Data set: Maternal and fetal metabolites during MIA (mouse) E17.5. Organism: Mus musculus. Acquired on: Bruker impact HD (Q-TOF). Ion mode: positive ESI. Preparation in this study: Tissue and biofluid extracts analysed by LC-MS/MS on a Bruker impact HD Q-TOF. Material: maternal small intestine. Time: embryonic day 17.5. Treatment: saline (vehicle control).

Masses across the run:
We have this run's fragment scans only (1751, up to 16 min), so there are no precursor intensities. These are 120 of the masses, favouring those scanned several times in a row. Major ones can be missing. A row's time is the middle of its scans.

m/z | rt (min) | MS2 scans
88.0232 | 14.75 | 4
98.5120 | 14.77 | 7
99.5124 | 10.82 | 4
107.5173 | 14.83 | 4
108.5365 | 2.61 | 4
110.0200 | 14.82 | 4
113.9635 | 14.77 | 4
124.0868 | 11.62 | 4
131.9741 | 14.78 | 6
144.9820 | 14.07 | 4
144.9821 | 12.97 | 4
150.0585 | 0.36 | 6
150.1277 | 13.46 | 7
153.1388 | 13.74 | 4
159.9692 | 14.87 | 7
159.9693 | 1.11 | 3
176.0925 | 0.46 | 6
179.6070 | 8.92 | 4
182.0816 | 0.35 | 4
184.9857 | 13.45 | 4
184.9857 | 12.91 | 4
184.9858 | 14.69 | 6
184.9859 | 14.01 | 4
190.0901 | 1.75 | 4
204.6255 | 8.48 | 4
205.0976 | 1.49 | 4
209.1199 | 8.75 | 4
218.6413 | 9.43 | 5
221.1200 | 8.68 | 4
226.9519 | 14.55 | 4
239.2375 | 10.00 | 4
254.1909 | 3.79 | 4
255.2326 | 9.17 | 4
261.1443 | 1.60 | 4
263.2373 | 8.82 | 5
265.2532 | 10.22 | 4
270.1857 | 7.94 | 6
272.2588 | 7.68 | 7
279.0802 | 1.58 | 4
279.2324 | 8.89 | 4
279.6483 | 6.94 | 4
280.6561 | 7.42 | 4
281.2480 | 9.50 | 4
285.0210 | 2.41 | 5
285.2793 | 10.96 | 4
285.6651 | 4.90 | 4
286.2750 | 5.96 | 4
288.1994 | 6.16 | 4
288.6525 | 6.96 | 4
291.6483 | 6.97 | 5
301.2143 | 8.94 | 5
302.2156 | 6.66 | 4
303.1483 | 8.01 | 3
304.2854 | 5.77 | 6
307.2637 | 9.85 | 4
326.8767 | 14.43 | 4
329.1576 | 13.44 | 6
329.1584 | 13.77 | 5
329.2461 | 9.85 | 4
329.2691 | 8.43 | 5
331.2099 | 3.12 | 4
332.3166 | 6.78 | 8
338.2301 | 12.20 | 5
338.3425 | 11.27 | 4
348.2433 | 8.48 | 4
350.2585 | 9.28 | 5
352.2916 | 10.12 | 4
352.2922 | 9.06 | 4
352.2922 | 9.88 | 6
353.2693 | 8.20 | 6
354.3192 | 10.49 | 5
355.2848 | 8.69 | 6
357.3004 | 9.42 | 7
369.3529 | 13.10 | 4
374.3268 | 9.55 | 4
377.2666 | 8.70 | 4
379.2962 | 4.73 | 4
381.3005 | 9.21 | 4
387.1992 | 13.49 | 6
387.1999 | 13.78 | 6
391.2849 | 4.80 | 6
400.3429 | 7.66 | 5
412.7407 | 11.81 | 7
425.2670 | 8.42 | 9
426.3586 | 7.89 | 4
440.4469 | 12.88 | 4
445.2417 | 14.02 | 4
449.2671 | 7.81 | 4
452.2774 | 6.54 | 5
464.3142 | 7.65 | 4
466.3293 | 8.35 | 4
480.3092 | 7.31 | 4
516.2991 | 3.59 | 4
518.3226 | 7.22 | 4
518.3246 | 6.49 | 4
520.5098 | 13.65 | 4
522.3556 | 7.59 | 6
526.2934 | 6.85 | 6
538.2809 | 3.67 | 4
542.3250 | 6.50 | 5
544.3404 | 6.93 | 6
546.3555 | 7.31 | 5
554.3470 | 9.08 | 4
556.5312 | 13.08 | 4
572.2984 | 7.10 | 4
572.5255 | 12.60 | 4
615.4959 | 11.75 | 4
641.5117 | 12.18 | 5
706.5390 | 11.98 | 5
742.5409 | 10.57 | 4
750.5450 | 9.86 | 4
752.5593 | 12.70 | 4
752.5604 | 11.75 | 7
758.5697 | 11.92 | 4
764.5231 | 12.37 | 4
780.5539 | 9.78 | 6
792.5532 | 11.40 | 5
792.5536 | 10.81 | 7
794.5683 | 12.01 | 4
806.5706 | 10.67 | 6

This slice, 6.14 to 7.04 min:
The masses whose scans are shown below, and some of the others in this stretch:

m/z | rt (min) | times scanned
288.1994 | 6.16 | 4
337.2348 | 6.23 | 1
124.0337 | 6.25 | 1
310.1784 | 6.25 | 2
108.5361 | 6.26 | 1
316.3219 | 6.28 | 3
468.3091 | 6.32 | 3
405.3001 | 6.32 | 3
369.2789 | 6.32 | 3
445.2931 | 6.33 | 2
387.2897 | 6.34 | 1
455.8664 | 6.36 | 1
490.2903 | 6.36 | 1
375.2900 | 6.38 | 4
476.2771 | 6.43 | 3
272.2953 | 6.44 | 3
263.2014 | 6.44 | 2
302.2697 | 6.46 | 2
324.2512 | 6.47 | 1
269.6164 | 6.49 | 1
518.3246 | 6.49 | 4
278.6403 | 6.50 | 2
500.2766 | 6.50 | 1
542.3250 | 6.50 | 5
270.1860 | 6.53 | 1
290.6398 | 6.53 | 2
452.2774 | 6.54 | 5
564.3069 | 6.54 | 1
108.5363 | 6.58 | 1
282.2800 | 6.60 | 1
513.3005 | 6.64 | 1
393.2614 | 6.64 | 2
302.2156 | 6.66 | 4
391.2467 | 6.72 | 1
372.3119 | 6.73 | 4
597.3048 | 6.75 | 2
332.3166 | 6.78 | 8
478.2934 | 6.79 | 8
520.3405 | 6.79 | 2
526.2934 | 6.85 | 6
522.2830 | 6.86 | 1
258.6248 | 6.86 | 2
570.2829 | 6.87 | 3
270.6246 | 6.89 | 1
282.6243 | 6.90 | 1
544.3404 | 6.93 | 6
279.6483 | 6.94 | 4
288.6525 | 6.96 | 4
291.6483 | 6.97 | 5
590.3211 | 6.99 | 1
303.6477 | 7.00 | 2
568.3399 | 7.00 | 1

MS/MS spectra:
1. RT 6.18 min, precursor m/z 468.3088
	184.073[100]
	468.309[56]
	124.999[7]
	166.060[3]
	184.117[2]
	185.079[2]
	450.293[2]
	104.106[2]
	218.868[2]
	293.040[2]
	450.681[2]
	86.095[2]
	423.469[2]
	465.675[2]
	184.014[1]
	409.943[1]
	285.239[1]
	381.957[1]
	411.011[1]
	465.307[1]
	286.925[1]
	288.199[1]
Composition C22H47NO7P+; not identified further. This scan alone may not settle the call.
Fragment ions:
  468.309 precursor
  184.073 C5H15NO4P+
  124.999 C2H6O4P+

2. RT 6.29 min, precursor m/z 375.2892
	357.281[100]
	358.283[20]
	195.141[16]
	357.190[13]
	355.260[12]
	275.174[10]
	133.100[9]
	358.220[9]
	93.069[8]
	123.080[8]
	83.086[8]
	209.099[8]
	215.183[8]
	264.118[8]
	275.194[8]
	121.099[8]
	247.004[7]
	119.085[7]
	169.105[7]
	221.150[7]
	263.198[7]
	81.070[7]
Composition C24H39O3+; not identified further.

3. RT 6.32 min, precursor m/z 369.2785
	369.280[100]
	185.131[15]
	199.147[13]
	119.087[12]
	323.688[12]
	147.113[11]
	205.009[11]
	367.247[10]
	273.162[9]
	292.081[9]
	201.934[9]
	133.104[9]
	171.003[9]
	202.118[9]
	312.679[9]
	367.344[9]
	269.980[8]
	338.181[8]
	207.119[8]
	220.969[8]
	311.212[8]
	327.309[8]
Ion formula probably C25H37O2+. This scan alone may not settle the call.

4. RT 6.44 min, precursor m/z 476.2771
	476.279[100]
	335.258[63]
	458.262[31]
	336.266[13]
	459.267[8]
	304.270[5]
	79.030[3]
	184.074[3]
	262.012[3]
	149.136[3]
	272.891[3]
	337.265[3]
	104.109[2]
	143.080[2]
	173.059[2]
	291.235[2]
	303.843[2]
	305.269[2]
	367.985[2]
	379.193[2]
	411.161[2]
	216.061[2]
lysophosphatidylethanolamine; LPE 18:3; C23H42NO7P; [M+H]+.
Fragment ions:
  476.279 precursor
  336.266 C17H39NO3P+
  335.258 C21H35O3+

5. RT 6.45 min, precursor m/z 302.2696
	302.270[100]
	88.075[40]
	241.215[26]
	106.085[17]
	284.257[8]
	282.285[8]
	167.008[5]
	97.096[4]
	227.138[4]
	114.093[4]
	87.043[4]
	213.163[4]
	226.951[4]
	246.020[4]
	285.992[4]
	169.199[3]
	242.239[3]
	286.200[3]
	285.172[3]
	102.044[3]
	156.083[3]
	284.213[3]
Tentatively N,N-bis(2-hydroxyethyl)tridecanamide, CCCCCCCCCCCCC(=O)N(CCO)CCO or a related isomer (C17H35NO3, [M+H]+).

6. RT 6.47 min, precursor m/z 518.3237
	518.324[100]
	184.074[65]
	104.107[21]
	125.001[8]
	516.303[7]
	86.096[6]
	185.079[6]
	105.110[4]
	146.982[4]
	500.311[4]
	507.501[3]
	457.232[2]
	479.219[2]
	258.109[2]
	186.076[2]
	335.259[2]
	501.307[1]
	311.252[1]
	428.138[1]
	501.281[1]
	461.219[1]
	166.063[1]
Tentatively the lipid LPC 18:3 (C26H48NO7P, [M+H]+). This scan alone may not settle the call.
Fragment ions:
  518.324 precursor
  184.074 C5H15NO4P+
  125.001 C2H6O4P+
  104.107 C5H14NO+
  86.096 C5H12N+

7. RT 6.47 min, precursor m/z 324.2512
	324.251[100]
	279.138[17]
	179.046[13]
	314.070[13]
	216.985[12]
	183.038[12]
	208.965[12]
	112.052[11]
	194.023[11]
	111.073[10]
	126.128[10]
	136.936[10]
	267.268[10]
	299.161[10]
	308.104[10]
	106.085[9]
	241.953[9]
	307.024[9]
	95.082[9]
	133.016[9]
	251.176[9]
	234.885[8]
Appears at about the same time as scan 5, and the two masses fit one molecule, C17H35NO3, as [M+H]+ there and [M+Na]+ here. So this ion is probably C17H35NNaO3+.

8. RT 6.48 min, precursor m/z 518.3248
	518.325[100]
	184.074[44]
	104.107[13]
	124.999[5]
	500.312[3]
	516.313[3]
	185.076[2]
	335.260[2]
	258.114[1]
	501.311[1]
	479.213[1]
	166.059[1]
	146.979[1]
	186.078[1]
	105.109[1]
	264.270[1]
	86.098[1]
Lipid: LPC 18:3 (C26H48NO7P, [M+H]+).
Fragment ions:
  518.325 precursor
  184.074 C5H15NO4P+
  124.999 C2H6O4P+
  104.107 C5H14NO+

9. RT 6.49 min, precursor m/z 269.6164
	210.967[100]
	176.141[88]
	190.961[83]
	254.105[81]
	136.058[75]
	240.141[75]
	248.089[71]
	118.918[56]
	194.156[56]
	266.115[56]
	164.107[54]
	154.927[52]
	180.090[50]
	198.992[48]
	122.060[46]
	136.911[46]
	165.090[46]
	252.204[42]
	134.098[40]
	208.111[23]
Formula: undetermined. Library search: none.

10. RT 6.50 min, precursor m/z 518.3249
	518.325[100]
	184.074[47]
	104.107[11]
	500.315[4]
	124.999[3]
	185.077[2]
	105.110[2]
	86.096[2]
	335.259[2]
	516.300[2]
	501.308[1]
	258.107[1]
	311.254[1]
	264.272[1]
[M+H]+ of LPC 18:3, C26H48NO7P (rule-based lipid annotation).
Fragment ions:
  518.325 precursor
  500.315 C26H47NO6P+
  184.074 C5H15NO4P+
  124.999 C2H6O4P+
  104.107 C5H14NO+

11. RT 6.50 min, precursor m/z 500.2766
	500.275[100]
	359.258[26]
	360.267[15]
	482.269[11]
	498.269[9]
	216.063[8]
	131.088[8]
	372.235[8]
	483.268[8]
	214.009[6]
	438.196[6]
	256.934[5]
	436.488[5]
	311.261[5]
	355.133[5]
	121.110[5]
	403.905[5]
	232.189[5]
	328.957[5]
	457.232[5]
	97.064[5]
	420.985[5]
Ion formula probably C25H43NO7P+. This scan alone may not settle the call.

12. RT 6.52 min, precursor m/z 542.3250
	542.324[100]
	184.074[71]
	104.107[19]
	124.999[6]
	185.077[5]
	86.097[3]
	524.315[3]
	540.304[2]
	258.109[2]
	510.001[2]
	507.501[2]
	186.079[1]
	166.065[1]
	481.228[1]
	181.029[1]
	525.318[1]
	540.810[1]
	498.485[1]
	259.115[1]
Fragments are those of a lysophosphatidylcholine. Mass fits LPC 20:5, C28H48NO7P, as [M+H]+.
Fragment ions:
  542.324 precursor
  524.315 C28H47NO6P+
  184.074 C5H15NO4P+
  124.999 C2H6O4P+
  104.107 C5H14NO+
  86.097 C5H12N+

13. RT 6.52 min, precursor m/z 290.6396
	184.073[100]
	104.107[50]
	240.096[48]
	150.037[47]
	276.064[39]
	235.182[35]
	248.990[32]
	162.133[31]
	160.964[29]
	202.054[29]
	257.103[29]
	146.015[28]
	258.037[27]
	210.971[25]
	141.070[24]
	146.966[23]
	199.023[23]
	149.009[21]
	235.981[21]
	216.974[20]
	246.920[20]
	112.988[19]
Formula: undetermined. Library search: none.

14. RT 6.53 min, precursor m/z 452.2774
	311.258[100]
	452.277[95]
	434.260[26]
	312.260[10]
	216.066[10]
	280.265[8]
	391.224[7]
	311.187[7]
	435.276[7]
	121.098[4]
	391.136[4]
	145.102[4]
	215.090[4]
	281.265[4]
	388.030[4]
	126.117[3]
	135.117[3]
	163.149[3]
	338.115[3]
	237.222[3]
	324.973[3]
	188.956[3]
lysophosphatidylethanolamine; LPE 16:1; C21H42NO7P; [M+H]+.
Fragment ions:
  452.277 precursor
  391.224 C19H36O6P+
  311.258 C19H35O3+

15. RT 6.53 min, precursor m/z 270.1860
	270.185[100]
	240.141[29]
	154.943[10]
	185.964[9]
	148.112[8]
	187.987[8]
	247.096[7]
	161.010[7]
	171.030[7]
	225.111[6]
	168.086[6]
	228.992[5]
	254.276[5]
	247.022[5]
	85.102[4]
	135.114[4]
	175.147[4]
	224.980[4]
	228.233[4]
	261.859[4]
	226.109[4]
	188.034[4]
Low-mass fragments fit 148.112 C10H14N+, 85.102 C6H13+. Formula: undetermined. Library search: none.

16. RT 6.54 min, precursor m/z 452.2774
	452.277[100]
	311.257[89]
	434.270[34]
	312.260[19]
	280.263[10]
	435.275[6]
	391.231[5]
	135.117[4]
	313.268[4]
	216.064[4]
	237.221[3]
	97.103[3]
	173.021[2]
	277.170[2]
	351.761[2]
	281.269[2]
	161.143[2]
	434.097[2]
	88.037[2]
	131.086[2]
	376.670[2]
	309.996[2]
LPE 16:1, C21H42NO7P, [M+H]+; lysophosphatidylethanolamine by its class-specific fragments.
Fragment ions:
  452.277 precursor
  311.257 C19H35O3+
  216.064 C5H15NO6P+
  135.117 C10H15+

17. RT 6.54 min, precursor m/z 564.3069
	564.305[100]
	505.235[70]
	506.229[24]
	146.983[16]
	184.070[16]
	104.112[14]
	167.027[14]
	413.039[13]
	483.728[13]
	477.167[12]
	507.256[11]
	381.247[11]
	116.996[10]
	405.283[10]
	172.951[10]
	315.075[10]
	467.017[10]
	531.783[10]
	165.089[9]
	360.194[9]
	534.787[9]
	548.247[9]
Appears at about the same time as scan 12, and together they fit one molecule, C28H48NO7P, as [M+H]+ there and [M+Na]+ here. The ion is then C28H48NNaO7P+.

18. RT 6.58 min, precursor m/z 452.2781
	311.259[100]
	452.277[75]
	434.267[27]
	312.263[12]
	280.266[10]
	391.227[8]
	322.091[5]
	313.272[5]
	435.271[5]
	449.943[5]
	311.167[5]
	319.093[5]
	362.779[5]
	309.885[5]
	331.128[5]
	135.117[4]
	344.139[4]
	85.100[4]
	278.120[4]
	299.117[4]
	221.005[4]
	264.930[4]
lysophosphatidylethanolamine; LPE 16:1; C21H42NO7P; [M+H]+.
Fragment ions:
  452.277 precursor
  434.267 C21H41NO6P+
  311.259 C19H35O3+
  135.117 C10H15+
  85.100 C6H13+

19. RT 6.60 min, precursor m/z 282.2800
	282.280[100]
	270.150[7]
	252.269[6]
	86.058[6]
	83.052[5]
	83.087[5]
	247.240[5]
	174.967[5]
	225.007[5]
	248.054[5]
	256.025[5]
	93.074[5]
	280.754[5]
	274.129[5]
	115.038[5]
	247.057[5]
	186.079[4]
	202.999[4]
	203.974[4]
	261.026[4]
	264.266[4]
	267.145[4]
Ion formula probably C18H36NO+. This scan alone may not settle the call.

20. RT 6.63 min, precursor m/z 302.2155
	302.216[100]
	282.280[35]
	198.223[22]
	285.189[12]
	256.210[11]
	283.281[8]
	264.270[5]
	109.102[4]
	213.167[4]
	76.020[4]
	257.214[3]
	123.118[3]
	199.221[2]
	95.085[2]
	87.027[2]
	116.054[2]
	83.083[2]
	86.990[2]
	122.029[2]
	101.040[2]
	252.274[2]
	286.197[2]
Ion formula probably C16H32NO2S+.

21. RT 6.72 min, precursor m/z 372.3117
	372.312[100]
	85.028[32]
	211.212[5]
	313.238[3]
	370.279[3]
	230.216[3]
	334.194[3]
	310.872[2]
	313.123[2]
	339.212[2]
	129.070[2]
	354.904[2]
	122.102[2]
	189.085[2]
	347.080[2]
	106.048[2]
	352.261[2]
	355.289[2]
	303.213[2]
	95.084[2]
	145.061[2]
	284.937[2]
Composition C21H42NO4+; not identified further.
Fragment ions:
  372.312 precursor
  313.238 C18H33O4+
  129.070 C10H9+
  85.028 C4H5O2+

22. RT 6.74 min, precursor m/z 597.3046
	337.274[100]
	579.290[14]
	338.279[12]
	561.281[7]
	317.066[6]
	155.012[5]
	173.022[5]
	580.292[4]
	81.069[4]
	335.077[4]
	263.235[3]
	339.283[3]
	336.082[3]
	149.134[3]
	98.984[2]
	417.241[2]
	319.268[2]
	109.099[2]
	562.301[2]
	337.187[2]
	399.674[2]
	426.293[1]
Tentatively the lipid LPI 18:2 (C27H49O12P, [M+H]+).
Fragment ions:
  561.281 C27H46O10P+
  337.274 C21H37O3+
  317.066 C16H13O7+
  173.022 C3H10O6P+

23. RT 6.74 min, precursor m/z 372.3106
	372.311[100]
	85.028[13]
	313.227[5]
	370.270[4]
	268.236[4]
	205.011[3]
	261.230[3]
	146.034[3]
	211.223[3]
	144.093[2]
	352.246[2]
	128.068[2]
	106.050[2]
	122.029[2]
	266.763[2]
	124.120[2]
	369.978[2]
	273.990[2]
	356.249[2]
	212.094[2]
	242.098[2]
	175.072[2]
Ion formula probably C21H42NO4+. This scan alone may not settle the call.

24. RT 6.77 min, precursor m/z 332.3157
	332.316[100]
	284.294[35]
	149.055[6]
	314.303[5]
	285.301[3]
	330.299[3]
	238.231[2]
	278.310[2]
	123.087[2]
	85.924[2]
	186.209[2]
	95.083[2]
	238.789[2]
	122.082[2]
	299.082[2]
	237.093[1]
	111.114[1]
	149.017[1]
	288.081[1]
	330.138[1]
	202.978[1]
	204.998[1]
Ion formula probably C19H42NO3+.
Fragment ions:
  332.316 precursor
  284.294 C18H38NO+
  122.082 C4H12NO3+

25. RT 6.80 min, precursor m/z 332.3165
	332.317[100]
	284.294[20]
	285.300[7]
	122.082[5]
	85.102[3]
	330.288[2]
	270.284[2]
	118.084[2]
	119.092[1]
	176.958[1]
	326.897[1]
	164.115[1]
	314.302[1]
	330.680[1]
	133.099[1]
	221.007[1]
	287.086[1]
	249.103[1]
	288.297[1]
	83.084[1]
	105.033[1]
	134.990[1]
Composition C19H42NO3+; not identified further.
Fragment ions:
  332.317 precursor
  284.294 C18H38NO+
  122.082 C4H12NO3+
  85.102 C6H13+

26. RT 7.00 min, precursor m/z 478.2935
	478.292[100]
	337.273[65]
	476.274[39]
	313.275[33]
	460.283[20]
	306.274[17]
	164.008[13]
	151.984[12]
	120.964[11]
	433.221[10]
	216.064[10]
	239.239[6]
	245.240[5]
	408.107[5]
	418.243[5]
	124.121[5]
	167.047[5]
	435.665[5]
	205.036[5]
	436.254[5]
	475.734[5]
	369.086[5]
LPE 18:2, C23H44NO7P, [M+H]+; lysophosphatidylethanolamine by its class-specific fragments.
Fragment ions:
  478.292 precursor
  460.283 C23H43NO6P+
  337.273 C21H37O3+
  216.064 C5H15NO6P+
  167.047 C5H12O4P+

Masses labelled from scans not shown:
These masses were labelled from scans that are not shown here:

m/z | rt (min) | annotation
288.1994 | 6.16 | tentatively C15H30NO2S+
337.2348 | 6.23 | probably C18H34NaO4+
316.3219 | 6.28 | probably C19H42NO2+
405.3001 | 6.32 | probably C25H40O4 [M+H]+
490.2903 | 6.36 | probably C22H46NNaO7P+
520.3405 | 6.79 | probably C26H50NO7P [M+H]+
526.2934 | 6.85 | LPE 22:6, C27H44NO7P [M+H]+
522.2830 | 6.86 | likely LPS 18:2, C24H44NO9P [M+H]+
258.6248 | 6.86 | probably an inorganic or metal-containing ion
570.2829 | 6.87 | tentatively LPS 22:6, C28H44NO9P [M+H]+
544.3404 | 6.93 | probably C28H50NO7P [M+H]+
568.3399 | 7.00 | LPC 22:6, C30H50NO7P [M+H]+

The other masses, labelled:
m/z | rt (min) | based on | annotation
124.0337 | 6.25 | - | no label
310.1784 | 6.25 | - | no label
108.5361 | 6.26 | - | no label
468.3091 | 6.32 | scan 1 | probably C22H47NO7P+
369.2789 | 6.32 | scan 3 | tentatively C25H37O2+
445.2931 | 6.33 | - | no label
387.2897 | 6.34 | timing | probably [M+H-H2O]+ of the molecule that gives 405.3001 (C25H40O4)
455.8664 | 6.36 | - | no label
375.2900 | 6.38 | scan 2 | probably C24H39O3+
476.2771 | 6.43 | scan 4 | LPE 18:3, C23H42NO7P [M+H]+
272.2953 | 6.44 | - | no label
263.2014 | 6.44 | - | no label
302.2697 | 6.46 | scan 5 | tentatively N,N-bis(2-hydroxyethyl)tridecanamide or an isomer, C17H35NO3 [M+H]+, usually a lab contaminant
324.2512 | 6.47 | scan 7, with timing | probably [M+Na]+ of the molecule that gives 302.2697 (tentatively N,N-bis(2-hydroxyethyl)tridecanamide or an isomer), usually a lab contaminant
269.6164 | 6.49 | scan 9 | no label
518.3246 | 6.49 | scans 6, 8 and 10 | LPC 18:3, C26H48NO7P [M+H]+
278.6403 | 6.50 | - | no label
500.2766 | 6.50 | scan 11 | tentatively C25H43NO7P+
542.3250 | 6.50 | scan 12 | LPC 20:5, C28H48NO7P [M+H]+
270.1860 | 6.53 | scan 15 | no label
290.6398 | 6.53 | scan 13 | no label
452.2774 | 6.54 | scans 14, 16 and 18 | LPE 16:1, C21H42NO7P [M+H]+
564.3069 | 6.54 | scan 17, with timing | probably [M+Na]+ of the molecule that gives 542.3250 (LPC 20:5)
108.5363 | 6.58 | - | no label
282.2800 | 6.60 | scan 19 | tentatively C18H36NO+
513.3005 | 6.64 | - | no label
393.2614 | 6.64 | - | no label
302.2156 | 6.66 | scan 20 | tentatively C16H32NO2S+
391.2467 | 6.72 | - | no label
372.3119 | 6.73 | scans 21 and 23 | C21H42NO4+
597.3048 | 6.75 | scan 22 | tentatively LPI 18:2, C27H49O12P [M+H]+
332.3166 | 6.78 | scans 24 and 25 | tentatively C19H42NO3+
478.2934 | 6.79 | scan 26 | LPE 18:2, C23H44NO7P [M+H]+
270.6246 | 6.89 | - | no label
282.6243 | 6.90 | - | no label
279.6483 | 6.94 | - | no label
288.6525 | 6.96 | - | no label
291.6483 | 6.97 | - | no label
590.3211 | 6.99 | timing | probably [M+Na]+ of the molecule that gives 568.3399 (LPC 22:6)
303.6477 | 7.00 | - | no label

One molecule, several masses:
- At 6.32 min, 2 masses probably come from one molecule, C25H40O4: 405.3001 [M+H]+ and 387.2897 [M+H-H2O]+.
- At 6.46 min, 2 masses probably come from one molecule, tentatively N,N-bis(2-hydroxyethyl)tridecanamide or an isomer (C17H35NO3), usually a lab contaminant: 302.2697 [M+H]+ and 324.2512 [M+Na]+.
- At 6.50 min, 2 masses probably come from one molecule, LPC 20:5 (C28H48NO7P): 542.3250 [M+H]+ and 564.3069 [M+Na]+.
- At 7.00 min, 2 masses probably come from one molecule, LPC 22:6 (C30H50NO7P): 568.3399 [M+H]+ and 590.3211 [M+Na]+.